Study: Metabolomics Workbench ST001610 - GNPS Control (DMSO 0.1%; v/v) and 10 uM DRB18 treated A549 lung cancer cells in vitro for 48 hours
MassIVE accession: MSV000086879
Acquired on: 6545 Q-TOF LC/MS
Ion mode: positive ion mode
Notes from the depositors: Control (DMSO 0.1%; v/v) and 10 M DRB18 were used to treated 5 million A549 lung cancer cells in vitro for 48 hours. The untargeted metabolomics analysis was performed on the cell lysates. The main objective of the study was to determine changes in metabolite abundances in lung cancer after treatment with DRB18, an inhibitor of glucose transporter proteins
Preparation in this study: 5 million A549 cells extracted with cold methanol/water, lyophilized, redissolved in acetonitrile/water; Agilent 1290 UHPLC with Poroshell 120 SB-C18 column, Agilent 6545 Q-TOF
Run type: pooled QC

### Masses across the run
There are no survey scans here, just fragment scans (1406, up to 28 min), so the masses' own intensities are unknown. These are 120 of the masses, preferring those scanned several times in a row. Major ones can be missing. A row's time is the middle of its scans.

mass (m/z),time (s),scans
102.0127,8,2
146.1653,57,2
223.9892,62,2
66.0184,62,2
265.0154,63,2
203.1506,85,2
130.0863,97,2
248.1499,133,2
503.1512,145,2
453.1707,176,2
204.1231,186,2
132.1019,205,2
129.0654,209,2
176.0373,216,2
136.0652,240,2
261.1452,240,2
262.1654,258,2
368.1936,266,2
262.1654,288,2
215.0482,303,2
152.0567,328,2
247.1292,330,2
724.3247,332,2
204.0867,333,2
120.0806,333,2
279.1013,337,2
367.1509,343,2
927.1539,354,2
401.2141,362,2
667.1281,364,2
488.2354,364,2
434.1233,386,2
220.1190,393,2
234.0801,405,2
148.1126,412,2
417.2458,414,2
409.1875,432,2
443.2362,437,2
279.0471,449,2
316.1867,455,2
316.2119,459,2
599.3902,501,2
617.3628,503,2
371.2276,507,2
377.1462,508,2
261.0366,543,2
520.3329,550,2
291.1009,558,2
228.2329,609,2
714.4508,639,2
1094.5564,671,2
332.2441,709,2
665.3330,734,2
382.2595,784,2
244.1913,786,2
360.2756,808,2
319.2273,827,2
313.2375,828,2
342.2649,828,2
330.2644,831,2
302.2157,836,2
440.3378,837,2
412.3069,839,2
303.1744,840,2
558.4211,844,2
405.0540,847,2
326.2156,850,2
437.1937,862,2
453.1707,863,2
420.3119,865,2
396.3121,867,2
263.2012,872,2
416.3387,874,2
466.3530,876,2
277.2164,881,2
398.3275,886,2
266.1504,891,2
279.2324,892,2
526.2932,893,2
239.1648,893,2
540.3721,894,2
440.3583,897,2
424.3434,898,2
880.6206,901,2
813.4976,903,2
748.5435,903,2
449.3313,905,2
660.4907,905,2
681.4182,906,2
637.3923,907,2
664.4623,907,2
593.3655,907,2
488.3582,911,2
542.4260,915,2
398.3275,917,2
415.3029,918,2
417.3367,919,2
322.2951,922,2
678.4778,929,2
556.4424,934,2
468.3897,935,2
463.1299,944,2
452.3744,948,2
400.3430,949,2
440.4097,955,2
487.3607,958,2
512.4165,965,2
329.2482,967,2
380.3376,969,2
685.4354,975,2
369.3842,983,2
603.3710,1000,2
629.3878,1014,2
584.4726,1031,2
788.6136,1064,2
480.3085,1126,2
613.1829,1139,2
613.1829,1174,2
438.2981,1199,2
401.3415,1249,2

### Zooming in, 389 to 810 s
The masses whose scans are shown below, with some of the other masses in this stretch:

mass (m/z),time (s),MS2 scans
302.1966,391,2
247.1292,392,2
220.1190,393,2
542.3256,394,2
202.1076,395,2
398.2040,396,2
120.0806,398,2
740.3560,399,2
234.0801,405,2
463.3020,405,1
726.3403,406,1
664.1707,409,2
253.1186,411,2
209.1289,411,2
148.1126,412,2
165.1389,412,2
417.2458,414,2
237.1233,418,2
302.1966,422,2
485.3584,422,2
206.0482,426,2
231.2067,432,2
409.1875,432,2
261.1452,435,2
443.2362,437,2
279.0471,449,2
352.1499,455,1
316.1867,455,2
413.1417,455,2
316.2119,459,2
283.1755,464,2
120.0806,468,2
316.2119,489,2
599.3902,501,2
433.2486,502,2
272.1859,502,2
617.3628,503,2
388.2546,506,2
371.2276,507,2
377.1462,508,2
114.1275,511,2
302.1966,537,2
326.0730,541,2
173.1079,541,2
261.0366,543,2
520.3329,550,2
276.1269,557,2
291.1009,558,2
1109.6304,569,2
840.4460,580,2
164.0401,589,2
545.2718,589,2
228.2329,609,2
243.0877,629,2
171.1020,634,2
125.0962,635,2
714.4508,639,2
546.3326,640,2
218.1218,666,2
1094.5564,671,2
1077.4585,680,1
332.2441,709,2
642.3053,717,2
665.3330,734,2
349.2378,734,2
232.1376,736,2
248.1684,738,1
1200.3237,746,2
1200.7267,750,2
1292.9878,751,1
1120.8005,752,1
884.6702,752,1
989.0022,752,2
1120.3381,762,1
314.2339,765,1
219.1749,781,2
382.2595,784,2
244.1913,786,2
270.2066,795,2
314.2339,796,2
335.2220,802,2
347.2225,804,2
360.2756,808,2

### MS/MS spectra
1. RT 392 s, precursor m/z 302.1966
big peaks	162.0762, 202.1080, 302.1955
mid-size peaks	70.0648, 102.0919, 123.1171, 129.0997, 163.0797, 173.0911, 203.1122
[M+H]+ of C15H27NO5; best candidate, uncertain: CC1(C)CC(O)CC(C)(C)N1CCOC(=O)CCC(=O)O. Confidence 0.69.
Candidates for C15H27NO5 [M+H]+, with the chance of each:
CC1(C)CC(O)CC(C)(C)N1CCOC(=O)CCC(=O)O (69%)
not listed (31%)
Peaks:
m/z 70.0648 C4H8N+
m/z 102.0919 C5H12NO+
m/z 123.1171 C9H15+ (loss of C6H13NO5)
m/z 162.0762 C6H12NO4+ (loss of C9H16O)
m/z 202.1080 C9H16NO4+ (loss of C6H12O)
m/z 302.1955 precursor

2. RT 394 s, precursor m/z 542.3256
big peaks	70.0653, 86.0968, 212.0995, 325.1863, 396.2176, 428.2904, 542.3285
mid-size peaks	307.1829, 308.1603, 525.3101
By mass alone: 86.0968 C5H12N+, 70.0653 C4H8N+.

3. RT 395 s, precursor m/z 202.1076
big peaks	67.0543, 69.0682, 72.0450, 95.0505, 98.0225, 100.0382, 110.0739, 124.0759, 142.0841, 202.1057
By mass alone: 124.0759 C7H10NO+, 72.0450 C3H6NO+, 67.0543 C5H7+.

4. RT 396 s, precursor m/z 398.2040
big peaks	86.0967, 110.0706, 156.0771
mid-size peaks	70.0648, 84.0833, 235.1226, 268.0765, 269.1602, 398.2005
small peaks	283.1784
[M+H]+ of C17H27N5O6; a weak lead is CC(C)CC(NC(=O)C(N)CCC(=O)O)C(=O)NC(Cc1cnc[nH]1)C(=O)O or something close to it. Confidence 0.51.
Peaks:
m/z 70.0648 C4H8N+
m/z 86.0967 C5H12N+
m/z 110.0706 C5H8N3+
m/z 156.0771 C6H10N3O2+
m/z 235.1226 C16H15N2+
m/z 269.1602 C12H21N4O3+ (loss of C5H7NO3)
m/z 398.2005 precursor

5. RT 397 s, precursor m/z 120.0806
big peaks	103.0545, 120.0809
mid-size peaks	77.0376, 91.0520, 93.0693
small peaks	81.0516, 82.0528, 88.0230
Losses from the precursor: NH3 to 103.0545, HCN to 93.0693. Tentative formulas, best first: C8H10N+, score 0.85. If C8H10N+: assigned ions: 103.0545 C8H7+, 93.0693 C7H9+, 77.0376 C6H5+.

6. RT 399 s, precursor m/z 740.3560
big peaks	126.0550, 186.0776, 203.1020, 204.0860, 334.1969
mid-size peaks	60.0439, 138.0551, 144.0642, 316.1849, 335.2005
By mass alone: 138.0551 C7H8NO2+, 126.0550 C6H8NO2+, 60.0439 C2H6NO+.

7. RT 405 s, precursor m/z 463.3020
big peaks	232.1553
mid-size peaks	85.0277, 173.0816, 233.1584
The ion is C22H43N2O8+.

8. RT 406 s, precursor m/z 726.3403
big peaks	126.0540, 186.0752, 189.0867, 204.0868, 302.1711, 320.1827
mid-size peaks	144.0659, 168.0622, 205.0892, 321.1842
By mass alone: 144.0659 C6H10NO3+.

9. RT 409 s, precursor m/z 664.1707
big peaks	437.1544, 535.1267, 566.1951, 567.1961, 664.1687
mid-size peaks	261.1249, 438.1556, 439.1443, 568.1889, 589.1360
Losses from the precursor: C2H5NO2 to 589.1360, C5H7NO3 to 535.1267.

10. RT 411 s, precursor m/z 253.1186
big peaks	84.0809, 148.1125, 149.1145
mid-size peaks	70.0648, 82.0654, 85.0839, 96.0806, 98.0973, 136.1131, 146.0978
Tentative composition C12H17N2O4+. This spectrum alone may not be enough to confirm it. Confidence 0.59.
Peaks:
m/z 70.0648 C4H8N+ (loss of C8H9NO4)
m/z 82.0654 C5H8N+ (loss of C7H9NO4)
m/z 84.0809 C5H10N+ (loss of C7H7NO4)
m/z 96.0806 C6H10N+ (loss of C6H7NO4)
m/z 98.0973 C6H12N+ (loss of C6H5NO4)
m/z 148.1125 C10H14N+ (loss of C2H3NO4)

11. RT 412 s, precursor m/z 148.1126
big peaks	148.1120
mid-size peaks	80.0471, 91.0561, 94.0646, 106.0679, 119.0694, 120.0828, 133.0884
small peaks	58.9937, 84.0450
Likely formula C10H13N ([M+H]+, ion C10H14N+).

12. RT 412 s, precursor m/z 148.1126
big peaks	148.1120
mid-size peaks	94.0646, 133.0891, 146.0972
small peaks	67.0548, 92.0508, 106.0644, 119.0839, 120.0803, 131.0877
Likely formula C10H13N ([M+H]+, ion C10H14N+). Confidence 0.74.
Candidates for C10H13N [M+H]+, with the chance of each:
2-Methyltetrahydroquinoline, CC1CCc2ccccc2N1 (6%)
Actinidine, Cc1cncc2c1CCC2C (6%)
not listed (88%)
Peaks:
m/z 67.0548 C5H7+ (loss of C5H7N)
m/z 94.0646 C6H8N+ (loss of C4H6)
m/z 106.0644 C7H8N+ (loss of C3H6)
m/z 120.0803 C8H10N+ (loss of C2H4)
m/z 133.0891 C9H11N+•
m/z 148.1120 precursor

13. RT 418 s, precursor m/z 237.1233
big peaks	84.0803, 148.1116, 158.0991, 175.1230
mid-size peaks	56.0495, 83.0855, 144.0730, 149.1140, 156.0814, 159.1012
Tentative composition C12H17N2O3+. Confidence 0.54.
Peaks:
m/z 56.0495 C3H6N+ (loss of C9H11NO3)
m/z 83.0855 C6H11+ (loss of C6H6N2O3)
m/z 84.0803 C5H10N+ (loss of C7H7NO3)
m/z 148.1116 C10H14N+ (loss of C2H3NO3)
m/z 156.0814 C11H10N+
m/z 175.1230 C11H15N2+ (loss of CH2O3)

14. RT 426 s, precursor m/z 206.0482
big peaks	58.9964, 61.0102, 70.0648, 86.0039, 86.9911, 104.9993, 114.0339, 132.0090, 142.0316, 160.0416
Likely formula C7H11NO4S ([M+H]+, ion C7H12NO4S+).

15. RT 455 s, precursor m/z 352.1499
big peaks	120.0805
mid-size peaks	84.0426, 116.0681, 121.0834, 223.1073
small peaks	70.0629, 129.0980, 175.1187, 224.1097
Losses from the precursor: C5H7NO3 to 223.1073. By mass alone: 120.0805 C8H10N+.

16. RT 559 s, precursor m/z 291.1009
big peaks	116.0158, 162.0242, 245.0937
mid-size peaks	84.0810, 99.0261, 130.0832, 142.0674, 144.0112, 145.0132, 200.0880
Likely formula C11H18N2O5S ([M+H]+, ion C11H19N2O5S+).

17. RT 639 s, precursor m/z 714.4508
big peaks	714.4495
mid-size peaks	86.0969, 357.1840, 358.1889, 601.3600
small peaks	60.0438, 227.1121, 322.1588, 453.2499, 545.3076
By mass alone: 86.0969 C5H12N+, 60.0438 C2H6NO+.

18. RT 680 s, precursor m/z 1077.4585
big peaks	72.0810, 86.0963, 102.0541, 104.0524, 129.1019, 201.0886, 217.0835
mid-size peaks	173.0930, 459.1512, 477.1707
By mass alone: 129.1019 C6H13N2O+, 86.0963 C5H12N+, 72.0810 C4H10N+.

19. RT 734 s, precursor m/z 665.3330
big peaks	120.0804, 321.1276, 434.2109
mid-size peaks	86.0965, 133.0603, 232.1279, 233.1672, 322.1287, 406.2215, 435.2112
By mass alone: 120.0804 C8H10N+, 86.0965 C5H12N+.

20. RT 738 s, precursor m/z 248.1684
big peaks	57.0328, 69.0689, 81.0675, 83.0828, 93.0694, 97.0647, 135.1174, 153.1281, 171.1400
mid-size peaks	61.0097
By mass alone: 57.0328 C3H5O+.

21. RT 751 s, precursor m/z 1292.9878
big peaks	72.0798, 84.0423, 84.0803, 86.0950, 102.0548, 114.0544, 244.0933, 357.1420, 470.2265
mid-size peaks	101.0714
By mass alone: 114.0544 C5H8NO2+, 102.0548 C4H8NO2+, 101.0714 C4H9N2O+, 84.0803 C5H10N+.

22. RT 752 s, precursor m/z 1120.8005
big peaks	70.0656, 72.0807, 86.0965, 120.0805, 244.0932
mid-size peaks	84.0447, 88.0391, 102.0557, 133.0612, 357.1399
By mass alone: 120.0805 C8H10N+, 88.0391 C3H6NO2+, 86.0965 C5H12N+, 84.0447 C4H6NO+, 72.0807 C4H10N+, 70.0656 C4H8N+.

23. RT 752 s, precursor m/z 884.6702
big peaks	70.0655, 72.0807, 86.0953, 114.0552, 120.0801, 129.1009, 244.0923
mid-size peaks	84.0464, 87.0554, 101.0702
By mass alone: 120.0801 C8H10N+, 114.0552 C5H8NO2+, 87.0554 C3H7N2O+, 72.0807 C4H10N+, 70.0655 C4H8N+.

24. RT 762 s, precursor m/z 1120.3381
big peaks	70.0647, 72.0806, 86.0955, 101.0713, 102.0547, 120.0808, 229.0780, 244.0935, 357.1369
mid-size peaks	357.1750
By mass alone: 120.0808 C8H10N+, 102.0547 C4H8NO2+, 101.0713 C4H9N2O+, 72.0806 C4H10N+, 70.0647 C4H8N+.

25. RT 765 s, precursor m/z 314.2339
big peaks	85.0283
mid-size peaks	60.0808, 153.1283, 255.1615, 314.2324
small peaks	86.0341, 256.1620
Tentative formulas, best first: C17H32NO4+, score 0.62. If C17H32NO4+: assigned product ions: 85.0283 C4H5O2+, 60.0808 C3H10N+. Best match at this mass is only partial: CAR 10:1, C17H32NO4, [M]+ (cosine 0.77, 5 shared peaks).

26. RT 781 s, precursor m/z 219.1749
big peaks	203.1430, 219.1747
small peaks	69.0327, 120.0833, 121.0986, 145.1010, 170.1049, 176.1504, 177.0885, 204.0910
The ion is C15H23O+. Confidence 0.98.
Peaks:
m/z 69.0327 C4H5O+ (loss of C11H18)
m/z 145.1010 C11H13+ (loss of C4H10O)
m/z 203.1430 C14H19O+ (loss of CH4)
m/z 219.1747 precursor

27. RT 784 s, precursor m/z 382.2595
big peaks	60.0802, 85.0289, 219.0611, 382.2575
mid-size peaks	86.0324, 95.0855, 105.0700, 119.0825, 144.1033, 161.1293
Lipid: CAR 14:3;O (C21H35NO5, [M+H]+).
Peaks:
m/z 60.0802 C3H10N+
m/z 85.0289 C4H5O2+
m/z 95.0855 C7H11+
m/z 105.0700 C8H9+
m/z 382.2575 precursor

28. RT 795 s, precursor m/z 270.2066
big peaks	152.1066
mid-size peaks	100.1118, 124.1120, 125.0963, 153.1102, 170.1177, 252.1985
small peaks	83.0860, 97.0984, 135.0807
Likely formula C15H27NO3 ([M+H]+, ion C15H28NO3+). Confidence 0.92.
Peaks:
m/z 83.0860 C6H11+ (loss of C9H17NO3)
m/z 100.1118 C6H14N+ (loss of C9H14O3)
m/z 124.1120 C8H14N+ (loss of C7H14O3)
m/z 125.0963 C8H13O+ (loss of C7H15NO2)
m/z 135.0807 C9H11O+
m/z 152.1066 C9H14NO+ (loss of C6H14O2)
m/z 170.1177 C9H16NO2+ (loss of C6H12O)

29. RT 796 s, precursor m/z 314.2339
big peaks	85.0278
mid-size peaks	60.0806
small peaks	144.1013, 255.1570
acylcarnitine; CAR 10:1; C17H31NO4; [M+H]+. The chain is known only by its carbons and double bonds.
Peaks:
m/z 60.0806 C3H10N+
m/z 85.0278 C4H5O2+

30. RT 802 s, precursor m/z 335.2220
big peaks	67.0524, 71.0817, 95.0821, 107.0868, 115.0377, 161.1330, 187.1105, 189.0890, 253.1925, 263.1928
Tentative composition C20H31O4+. Some main peaks are unassigned, so the spectrum may be mixed.

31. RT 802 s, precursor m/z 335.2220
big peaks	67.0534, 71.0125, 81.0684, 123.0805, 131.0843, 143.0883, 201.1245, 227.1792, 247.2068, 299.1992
Losses from the precursor: 2 H2O to 299.1992. By mass alone: 123.0805 C8H11O+, 71.0125 C3H3O2+.

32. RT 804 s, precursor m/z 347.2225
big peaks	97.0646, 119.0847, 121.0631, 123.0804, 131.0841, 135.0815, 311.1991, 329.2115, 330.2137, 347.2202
Losses from the precursor: H2O to 329.2115. By mass alone: 123.0804 C8H11O+, 97.0646 C6H9O+.

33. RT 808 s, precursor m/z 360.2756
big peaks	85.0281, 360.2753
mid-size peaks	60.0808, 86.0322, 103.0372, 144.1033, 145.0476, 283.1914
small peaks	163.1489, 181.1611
Level 3: CAR 12:0;O | C19H37NO5 | [M+H]+. Only the carbons, unsaturation and extra oxygens of the chain are known.
Peaks:
m/z 60.0808 C3H10N+
m/z 85.0281 C4H5O2+
m/z 163.1489 C12H19+
m/z 283.1914 C16H27O4+
m/z 360.2753 precursor

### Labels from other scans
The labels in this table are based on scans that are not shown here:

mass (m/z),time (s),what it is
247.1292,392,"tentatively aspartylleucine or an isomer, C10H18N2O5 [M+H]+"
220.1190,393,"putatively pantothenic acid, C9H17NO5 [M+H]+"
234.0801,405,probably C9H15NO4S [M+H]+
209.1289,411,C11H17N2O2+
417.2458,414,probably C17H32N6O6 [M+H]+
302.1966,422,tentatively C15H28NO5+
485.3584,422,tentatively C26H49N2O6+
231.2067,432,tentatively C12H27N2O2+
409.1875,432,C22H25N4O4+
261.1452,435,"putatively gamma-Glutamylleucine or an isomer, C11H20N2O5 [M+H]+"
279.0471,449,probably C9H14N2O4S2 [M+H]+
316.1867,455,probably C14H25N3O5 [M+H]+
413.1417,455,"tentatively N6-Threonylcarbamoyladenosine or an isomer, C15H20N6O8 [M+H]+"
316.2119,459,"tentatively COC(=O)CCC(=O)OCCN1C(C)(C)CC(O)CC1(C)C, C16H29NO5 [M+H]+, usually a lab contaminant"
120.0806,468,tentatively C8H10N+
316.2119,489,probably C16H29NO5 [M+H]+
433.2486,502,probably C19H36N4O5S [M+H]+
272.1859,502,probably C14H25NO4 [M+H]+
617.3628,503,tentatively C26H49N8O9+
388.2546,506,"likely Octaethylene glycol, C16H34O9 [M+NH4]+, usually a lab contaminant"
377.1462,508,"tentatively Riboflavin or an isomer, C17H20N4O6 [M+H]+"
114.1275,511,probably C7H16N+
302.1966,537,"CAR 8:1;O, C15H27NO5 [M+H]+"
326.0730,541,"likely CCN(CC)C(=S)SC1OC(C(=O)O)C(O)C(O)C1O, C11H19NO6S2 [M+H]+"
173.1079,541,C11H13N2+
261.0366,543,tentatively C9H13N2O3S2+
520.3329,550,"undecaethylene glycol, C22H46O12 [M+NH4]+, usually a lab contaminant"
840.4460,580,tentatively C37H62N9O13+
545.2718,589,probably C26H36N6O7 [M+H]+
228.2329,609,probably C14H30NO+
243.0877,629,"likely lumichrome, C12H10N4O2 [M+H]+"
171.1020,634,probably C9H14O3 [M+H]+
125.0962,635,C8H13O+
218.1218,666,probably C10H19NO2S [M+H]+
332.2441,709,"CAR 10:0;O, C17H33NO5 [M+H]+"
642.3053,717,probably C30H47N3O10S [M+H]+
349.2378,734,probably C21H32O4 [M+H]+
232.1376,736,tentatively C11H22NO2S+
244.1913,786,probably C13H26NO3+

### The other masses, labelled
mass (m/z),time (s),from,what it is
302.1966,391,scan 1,"tentatively CC1(C)CC(O)CC(C)(C)N1CCOC(=O)CCC(=O)O, C15H27NO5 [M+H]+, usually a lab contaminant"
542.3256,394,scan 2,no label
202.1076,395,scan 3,no label
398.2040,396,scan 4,"tentatively CC(C)CC(NC(=O)C(N)CCC(=O)O)C(=O)NC(Cc1cnc[nH]1)C(=O)O or an isomer, C17H27N5O6 [M+H]+"
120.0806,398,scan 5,no label
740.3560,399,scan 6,no label
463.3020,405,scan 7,probably C22H43N2O8+
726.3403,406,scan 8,no label
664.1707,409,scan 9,no label
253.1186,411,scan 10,tentatively C12H17N2O4+
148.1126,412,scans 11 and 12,probably C10H13N [M+H]+
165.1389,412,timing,probably [M+NH4]+ of the molecule that gives 148.1126 (C10H13N)
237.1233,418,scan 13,tentatively C12H17N2O3+
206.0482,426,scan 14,probably C7H11NO4S [M+H]+
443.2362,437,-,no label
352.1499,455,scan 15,no label
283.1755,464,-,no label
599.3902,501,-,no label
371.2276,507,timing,"probably [M+H]+ of the molecule that gives 388.2546 (likely Octaethylene glycol), usually a lab contaminant"
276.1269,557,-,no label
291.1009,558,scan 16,probably C11H18N2O5S [M+H]+
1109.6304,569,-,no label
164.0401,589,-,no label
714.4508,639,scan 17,no label
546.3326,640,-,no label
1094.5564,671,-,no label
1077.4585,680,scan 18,no label
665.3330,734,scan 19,no label
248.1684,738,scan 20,no label
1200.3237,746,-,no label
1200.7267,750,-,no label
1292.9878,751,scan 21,no label
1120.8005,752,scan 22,no label
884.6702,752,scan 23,no label
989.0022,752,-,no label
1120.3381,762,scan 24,no label
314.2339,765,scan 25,no label
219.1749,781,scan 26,C15H23O+
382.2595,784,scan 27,"CAR 14:3;O, C21H35NO5 [M+H]+"
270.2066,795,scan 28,probably C15H27NO3 [M+H]+
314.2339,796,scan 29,"CAR 10:1, C17H31NO4 [M+H]+"
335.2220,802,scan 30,tentatively C20H31O4+ (the spectrum may be mixed)
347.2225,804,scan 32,no label
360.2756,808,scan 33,"CAR 12:0;O, C19H37NO5 [M+H]+"

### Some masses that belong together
- At 412 s, 2 masses probably come from one molecule, C10H13N: 148.1126 [M+H]+ and 165.1389 [M+NH4]+.
- At 506 s, 2 masses probably come from one molecule, likely Octaethylene glycol (C16H34O9), usually a lab contaminant: 388.2546 [M+NH4]+ and 371.2276 [M+H]+.